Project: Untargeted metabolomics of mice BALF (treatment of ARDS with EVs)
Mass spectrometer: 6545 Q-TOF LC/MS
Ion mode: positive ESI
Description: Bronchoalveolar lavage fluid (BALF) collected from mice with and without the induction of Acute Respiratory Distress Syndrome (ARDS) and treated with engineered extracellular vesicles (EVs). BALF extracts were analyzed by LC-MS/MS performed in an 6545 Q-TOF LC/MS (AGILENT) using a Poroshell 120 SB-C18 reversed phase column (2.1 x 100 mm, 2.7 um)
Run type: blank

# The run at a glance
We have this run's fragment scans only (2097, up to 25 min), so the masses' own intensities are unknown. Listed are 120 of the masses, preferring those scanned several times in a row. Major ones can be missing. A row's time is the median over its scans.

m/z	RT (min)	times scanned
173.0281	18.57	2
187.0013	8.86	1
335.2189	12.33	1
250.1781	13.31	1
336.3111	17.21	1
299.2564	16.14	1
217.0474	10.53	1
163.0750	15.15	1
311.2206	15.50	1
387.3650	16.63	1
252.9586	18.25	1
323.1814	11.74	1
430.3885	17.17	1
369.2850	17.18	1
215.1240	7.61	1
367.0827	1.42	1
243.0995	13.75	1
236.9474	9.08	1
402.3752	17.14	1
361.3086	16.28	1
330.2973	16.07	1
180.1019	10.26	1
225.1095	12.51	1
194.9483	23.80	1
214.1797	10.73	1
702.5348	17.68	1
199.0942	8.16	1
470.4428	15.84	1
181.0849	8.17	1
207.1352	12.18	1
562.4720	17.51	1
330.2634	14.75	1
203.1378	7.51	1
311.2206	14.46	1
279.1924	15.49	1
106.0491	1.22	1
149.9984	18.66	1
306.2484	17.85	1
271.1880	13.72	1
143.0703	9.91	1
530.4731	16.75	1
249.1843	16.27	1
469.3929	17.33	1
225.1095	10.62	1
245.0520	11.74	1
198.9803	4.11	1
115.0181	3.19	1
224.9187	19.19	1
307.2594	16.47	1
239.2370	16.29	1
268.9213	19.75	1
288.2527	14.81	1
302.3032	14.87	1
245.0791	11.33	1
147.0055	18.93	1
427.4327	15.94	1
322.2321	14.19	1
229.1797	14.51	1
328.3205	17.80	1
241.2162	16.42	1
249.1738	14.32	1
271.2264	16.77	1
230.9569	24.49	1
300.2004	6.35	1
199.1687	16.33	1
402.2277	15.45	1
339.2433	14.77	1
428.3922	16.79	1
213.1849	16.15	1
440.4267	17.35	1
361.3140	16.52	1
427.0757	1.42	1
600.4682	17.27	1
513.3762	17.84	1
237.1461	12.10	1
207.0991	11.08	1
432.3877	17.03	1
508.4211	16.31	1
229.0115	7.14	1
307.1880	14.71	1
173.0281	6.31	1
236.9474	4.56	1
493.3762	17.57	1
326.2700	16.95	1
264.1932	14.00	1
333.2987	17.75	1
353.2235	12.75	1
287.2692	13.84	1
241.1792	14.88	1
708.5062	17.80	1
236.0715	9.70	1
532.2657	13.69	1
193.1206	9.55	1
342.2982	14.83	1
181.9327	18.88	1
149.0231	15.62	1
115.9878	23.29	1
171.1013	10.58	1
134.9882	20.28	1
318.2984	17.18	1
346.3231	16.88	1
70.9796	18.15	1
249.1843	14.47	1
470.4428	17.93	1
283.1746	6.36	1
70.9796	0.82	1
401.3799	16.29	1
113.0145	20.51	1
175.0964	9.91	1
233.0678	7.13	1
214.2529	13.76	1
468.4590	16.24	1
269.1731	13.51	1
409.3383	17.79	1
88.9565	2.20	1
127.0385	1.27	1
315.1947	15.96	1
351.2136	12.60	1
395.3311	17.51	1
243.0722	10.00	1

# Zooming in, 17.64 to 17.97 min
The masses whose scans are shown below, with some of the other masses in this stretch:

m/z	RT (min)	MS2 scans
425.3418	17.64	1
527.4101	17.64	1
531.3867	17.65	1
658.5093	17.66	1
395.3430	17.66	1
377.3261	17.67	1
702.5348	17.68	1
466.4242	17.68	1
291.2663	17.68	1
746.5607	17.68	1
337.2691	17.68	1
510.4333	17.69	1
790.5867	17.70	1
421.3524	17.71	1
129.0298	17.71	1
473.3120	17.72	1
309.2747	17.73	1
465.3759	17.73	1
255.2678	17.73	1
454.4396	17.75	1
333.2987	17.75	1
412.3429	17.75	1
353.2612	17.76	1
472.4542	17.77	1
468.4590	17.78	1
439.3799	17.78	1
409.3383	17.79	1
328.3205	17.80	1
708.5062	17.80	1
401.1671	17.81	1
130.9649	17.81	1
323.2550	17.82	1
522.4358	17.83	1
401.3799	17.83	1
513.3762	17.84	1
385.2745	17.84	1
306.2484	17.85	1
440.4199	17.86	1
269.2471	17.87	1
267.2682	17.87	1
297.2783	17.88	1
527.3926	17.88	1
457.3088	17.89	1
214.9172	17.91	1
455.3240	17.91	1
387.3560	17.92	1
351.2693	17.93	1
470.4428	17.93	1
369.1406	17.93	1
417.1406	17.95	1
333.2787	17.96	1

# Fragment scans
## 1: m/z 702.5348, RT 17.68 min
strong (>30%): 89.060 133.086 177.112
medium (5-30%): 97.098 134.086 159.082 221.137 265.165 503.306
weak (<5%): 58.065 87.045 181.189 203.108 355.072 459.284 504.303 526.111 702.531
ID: Ion formula probably C35H76NO12+.
Assigned peaks:
m/z 702.531 precursor
m/z 504.303 C21H46NO12+
m/z 503.306 C22H47O12+
m/z 459.284 C20H43O11+
m/z 265.165 C12H25O6+
m/z 221.137 C10H21O5+
m/z 203.108 C13H15O2+
m/z 177.112 C8H17O4+
m/z 159.082 C11H11O+
m/z 133.086 C6H13O3+
m/z 89.060 C4H9O2+
m/z 87.045 C4H7O2+
Ranked candidates for C35H72O12 [M+NH4]+:
0.26 CCCCCCCCCCCCCOCCOCCOCCOCCOCCOCCOCCOCCOCCOCCOCCO
0.04 CCCCCCCCCCCC(C)OCCOCCOCCOCCOCCOCCOCCOCCOCCOCCOCCO (in silico)
0.70 not listed

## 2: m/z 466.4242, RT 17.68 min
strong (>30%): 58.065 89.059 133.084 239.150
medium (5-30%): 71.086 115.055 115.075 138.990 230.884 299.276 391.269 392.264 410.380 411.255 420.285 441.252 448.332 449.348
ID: Low-mass fragments fit 115.055 C9H7+, 89.059 C4H9O2+, 71.086 C5H11+, 58.065 C3H8N+.

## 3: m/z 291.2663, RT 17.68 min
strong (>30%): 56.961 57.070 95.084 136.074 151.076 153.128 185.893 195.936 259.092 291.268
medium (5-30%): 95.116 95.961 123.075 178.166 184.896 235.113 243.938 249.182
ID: Ion formula probably C18H36NaO+. Another ion of the same compound would help confirm this. Some main peaks are unassigned, so the spectrum may be mixed.

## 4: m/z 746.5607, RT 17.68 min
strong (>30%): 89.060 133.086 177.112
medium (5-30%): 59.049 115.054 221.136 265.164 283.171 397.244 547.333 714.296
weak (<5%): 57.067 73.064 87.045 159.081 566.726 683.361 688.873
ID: Ion formula probably C37H80NO13+.
Assigned peaks:
m/z 547.333 C24H51O13+
m/z 397.244 C18H37O9+
m/z 283.171 C19H23O2+
m/z 265.164 C12H25O6+
m/z 177.112 C8H17O4+
m/z 133.086 C6H13O3+
m/z 115.054 C9H7+
m/z 89.060 C4H9O2+
m/z 87.045 C4H7O2+
m/z 73.064 C4H9O+
m/z 59.049 C3H7O+
Ranked candidates for C37H76O13 [M+NH4]+:
0.16 CCCCCCCCCCCCCOCCOCCOCCOCCOCCOCCOCCOCCOCCOCCOCCOCCO
0.06 CCCCCCCCCCCC(C)OCCOCCOCCOCCOCCOCCOCCOCCOCCOCCOCCOCCO (in silico)
0.78 not listed

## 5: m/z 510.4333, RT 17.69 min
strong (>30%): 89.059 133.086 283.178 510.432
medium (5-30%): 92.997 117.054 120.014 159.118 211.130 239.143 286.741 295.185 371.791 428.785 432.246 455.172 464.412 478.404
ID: Losses from the precursor: CH4O to 478.404. Low-mass fragments fit 159.118 C12H15+, 117.054 C5H9O3+, 89.059 C4H9O2+.

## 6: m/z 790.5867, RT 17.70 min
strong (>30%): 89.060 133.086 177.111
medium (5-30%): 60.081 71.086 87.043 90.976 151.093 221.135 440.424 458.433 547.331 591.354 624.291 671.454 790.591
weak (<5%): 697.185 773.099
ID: Ion C39H84NO14+, likely [M+NH4]+ of C39H80O14; structure open. Likely class: Organooxygen compounds.
Assigned peaks:
m/z 790.591 precursor
m/z 547.331 C24H51O13+
m/z 221.135 C17H17+
m/z 133.086 C6H13O3+
m/z 89.060 C4H9O2+
m/z 87.043 C4H7O2+
m/z 71.086 C5H11+

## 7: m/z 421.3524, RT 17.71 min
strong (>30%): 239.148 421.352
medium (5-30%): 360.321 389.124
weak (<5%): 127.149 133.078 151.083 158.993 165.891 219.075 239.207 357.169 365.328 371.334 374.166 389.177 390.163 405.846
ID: Ion formula probably C23H49O6+. A better scan would help confirm this.
Assigned peaks:
m/z 421.352 precursor
m/z 239.148 C10H23O6+
m/z 127.149 C9H19+
Ranked candidates for C23H48O6 [M+H]+:
0.14 CCCCCCCCCC(CCC)OCCOCCOCCOCCOCCO
0.05 CC(C)CC(C)CCCC(C)CCOCCOCCOCCOCCOCCO
0.05 2-[2-[2-[2-(2-tridecoxyethoxy)ethoxy]ethoxy]ethoxy]ethanol, CCCCCCCCCCCCCOCCOCCOCCOCCOCCO
0.04 CCC(CCCCCCOCCOCCOCCOCCOCCO)CC(C)C
0.72 not listed

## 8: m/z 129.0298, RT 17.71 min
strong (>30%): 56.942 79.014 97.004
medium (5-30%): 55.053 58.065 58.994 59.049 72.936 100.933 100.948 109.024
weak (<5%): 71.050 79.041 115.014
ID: Losses from the precursor: CH4O to 97.004.

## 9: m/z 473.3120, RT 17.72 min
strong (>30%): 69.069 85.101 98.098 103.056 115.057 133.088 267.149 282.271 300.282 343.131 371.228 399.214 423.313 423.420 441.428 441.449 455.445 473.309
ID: Low-mass fragments fit 85.101 C6H13+, 69.069 C5H9+.

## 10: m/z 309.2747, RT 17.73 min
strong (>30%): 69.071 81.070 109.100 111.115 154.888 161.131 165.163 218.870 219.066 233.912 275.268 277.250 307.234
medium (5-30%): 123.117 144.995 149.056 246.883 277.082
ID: Low-mass fragments fit 81.070 C6H9+, 69.071 C5H9+.

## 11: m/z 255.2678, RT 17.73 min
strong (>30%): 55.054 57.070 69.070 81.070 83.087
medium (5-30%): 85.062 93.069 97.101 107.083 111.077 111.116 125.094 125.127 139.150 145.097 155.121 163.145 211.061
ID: Low-mass fragments fit 111.116 C8H15+, 97.101 C7H13+, 69.070 C5H9+, 57.070 C4H9+, 55.054 C4H7+. Tentative formulas, best first: C17H35O+, score 0.29.

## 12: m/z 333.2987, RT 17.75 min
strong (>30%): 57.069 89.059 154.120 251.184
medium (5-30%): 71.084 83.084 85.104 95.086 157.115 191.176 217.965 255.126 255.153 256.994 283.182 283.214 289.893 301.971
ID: Low-mass fragments fit 95.086 C7H11+, 89.059 C4H9O2+.

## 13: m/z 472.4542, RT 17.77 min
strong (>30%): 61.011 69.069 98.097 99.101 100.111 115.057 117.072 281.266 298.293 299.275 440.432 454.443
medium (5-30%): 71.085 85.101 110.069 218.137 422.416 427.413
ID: Losses from the precursor: H2O to 454.443. Low-mass fragments fit 98.097 C6H12N+, 85.101 C6H13+, 71.085 C5H11+, 69.069 C5H9+.

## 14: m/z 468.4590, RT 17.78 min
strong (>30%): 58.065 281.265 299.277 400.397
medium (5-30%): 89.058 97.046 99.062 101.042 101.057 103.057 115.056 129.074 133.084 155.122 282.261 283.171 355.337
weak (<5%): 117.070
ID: Losses from the precursor: C5H8 to 400.397. Low-mass fragments fit 58.065 C3H8N+.

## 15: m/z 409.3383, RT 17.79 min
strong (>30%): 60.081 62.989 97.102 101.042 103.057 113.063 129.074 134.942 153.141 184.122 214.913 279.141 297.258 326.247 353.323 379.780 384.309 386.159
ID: Low-mass fragments fit 97.102 C7H13+, 60.081 C3H10N+.

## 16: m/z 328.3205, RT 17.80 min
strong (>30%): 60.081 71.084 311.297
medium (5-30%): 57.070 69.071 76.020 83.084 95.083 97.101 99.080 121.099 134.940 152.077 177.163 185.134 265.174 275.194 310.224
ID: Ion formula probably C20H42NO2+.

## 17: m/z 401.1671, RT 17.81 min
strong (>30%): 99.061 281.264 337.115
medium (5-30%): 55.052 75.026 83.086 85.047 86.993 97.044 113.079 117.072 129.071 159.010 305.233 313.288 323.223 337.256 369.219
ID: Low-mass fragments fit 129.071 C10H9+, 83.086 C6H11+.

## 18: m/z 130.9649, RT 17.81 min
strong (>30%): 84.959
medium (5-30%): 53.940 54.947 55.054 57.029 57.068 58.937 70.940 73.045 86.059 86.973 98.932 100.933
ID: Reads as inorganic or metal-containing ion.

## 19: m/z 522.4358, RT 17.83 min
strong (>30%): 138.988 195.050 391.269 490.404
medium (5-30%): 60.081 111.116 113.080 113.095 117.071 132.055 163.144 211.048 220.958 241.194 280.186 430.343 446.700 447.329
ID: Low-mass fragments fit 163.144 C7H19N2O2+, 117.071 C9H9+, 60.081 C3H10N+.

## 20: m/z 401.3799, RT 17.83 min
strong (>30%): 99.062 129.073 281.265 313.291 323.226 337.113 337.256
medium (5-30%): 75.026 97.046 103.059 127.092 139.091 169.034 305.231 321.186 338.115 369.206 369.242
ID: No confident match or formula.

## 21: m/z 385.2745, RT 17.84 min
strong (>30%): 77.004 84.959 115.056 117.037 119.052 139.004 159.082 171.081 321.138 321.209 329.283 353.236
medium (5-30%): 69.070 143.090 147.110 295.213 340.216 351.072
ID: Ion formula probably C25H37O3+. Some main peaks are unassigned, so the spectrum may be mixed.

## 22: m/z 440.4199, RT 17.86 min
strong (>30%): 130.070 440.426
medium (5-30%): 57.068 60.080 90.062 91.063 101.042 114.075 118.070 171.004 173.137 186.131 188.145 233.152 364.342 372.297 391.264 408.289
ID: Low-mass fragments fit 60.080 C3H10N+.

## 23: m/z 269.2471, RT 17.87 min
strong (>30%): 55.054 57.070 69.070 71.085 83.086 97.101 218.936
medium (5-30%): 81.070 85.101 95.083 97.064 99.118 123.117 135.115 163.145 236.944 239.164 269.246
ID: Composition C17H33O2+; not identified further.
Assigned peaks:
m/z 269.246 precursor
m/z 123.117 C9H15+
m/z 99.118 C7H15+
m/z 97.101 C7H13+
m/z 97.064 C6H9O+
m/z 85.101 C6H13+
m/z 83.086 C6H11+
m/z 81.070 C6H9+
m/z 71.085 C5H11+
m/z 69.070 C5H9+
m/z 57.070 C4H9+
m/z 55.054 C4H7+
Ranked candidates:
0.09 [(Z)-pentadec-11-enyl] acetate, CCCC=CCCCCCCCCCCOC(C)=O as [M+H]+
0.04 CCCCCCCCCCCCCC(O)COC(C)=O as [M+H-H2O]+ (in silico)
0.87 not listed

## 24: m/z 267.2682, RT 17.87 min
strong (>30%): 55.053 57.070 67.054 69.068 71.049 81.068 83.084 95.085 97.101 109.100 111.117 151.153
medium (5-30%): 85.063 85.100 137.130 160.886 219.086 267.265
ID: Composition C18H35O+; not identified further. Likely class: Fatty Acyls.
Assigned peaks:
m/z 111.117 C8H15+
m/z 109.100 C8H13+
m/z 97.101 C7H13+
m/z 95.085 C7H11+
m/z 85.100 C6H13+
m/z 71.049 C4H7O+
m/z 67.054 C5H7+
m/z 57.070 C4H9+
m/z 55.053 C4H7+

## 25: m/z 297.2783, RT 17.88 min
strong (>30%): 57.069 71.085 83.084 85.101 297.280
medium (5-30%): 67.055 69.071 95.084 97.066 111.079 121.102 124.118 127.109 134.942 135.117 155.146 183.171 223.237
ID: Ion formula probably C19H37O2+.

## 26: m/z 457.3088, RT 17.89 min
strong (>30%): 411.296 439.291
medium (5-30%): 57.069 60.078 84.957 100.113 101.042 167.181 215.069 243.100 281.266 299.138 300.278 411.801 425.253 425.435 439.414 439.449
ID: Low-mass fragments fit 167.181 C12H23+, 100.113 C6H14N+, 57.069 C4H9+.

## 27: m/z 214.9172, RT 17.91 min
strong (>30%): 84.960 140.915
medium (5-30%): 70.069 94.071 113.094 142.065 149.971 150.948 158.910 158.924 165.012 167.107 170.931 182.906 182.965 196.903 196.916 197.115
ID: Reads as inorganic or metal-containing ion. A better scan would help confirm this.

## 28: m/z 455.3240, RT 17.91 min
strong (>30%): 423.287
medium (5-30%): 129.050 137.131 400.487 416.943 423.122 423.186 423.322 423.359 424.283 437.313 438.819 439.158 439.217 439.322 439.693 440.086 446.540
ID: Losses from the precursor: H2O to 437.313, CH5N to 424.283.

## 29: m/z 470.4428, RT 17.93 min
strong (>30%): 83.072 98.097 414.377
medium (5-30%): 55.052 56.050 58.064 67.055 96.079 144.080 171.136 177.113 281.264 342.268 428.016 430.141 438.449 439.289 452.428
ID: Losses from the precursor: C4H8 to 414.377. Low-mass fragments fit 98.097 C6H12N+, 67.055 C5H7+, 58.064 C3H8N+, 56.050 C3H6N+.

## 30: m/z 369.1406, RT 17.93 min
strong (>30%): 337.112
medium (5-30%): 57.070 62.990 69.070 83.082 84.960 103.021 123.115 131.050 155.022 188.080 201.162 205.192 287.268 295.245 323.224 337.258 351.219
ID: Losses from the precursor: CH4O to 337.112. Low-mass fragments fit 69.070 C5H9+, 57.070 C4H9+.

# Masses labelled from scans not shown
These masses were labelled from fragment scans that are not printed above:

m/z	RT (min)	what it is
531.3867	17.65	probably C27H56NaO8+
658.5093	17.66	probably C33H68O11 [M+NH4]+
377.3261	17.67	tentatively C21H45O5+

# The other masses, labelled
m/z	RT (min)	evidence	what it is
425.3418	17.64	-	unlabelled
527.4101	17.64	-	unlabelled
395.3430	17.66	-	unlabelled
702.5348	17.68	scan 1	tentatively C35H76NO12+
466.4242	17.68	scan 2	unlabelled
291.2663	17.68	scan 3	tentatively C18H36NaO+ (the spectrum may be mixed)
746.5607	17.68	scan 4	tentatively C37H80NO13+
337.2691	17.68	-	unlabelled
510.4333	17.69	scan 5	unlabelled
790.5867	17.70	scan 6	probably C39H80O14 [M+NH4]+
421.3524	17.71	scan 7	tentatively C23H49O6+
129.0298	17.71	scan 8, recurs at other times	unlabelled (perhaps background, or a peak's tail)
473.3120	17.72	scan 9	unlabelled
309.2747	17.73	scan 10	unlabelled
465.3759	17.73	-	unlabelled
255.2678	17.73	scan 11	unlabelled
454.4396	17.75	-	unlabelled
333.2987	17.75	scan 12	unlabelled
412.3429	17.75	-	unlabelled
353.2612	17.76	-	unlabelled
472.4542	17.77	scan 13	unlabelled
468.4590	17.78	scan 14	unlabelled
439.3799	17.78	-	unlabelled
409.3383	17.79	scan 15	unlabelled
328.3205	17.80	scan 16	tentatively C20H42NO2+
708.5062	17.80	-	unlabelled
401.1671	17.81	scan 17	unlabelled
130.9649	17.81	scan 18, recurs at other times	probably an inorganic or metal-containing ion (perhaps background, or a peak's tail)
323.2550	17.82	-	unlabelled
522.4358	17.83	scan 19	unlabelled
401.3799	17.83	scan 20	unlabelled
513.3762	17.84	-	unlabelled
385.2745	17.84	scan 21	tentatively C25H37O3+ (the spectrum may be mixed)
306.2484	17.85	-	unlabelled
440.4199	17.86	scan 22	unlabelled
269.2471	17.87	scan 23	C17H33O2+
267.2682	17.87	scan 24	C18H35O+
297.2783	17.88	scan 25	tentatively C19H37O2+
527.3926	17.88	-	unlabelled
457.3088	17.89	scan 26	unlabelled
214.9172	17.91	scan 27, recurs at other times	probably an inorganic or metal-containing ion (perhaps background, or a peak's tail)
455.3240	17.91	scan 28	unlabelled
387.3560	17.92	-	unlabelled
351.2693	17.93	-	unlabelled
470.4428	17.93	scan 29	unlabelled
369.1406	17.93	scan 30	unlabelled
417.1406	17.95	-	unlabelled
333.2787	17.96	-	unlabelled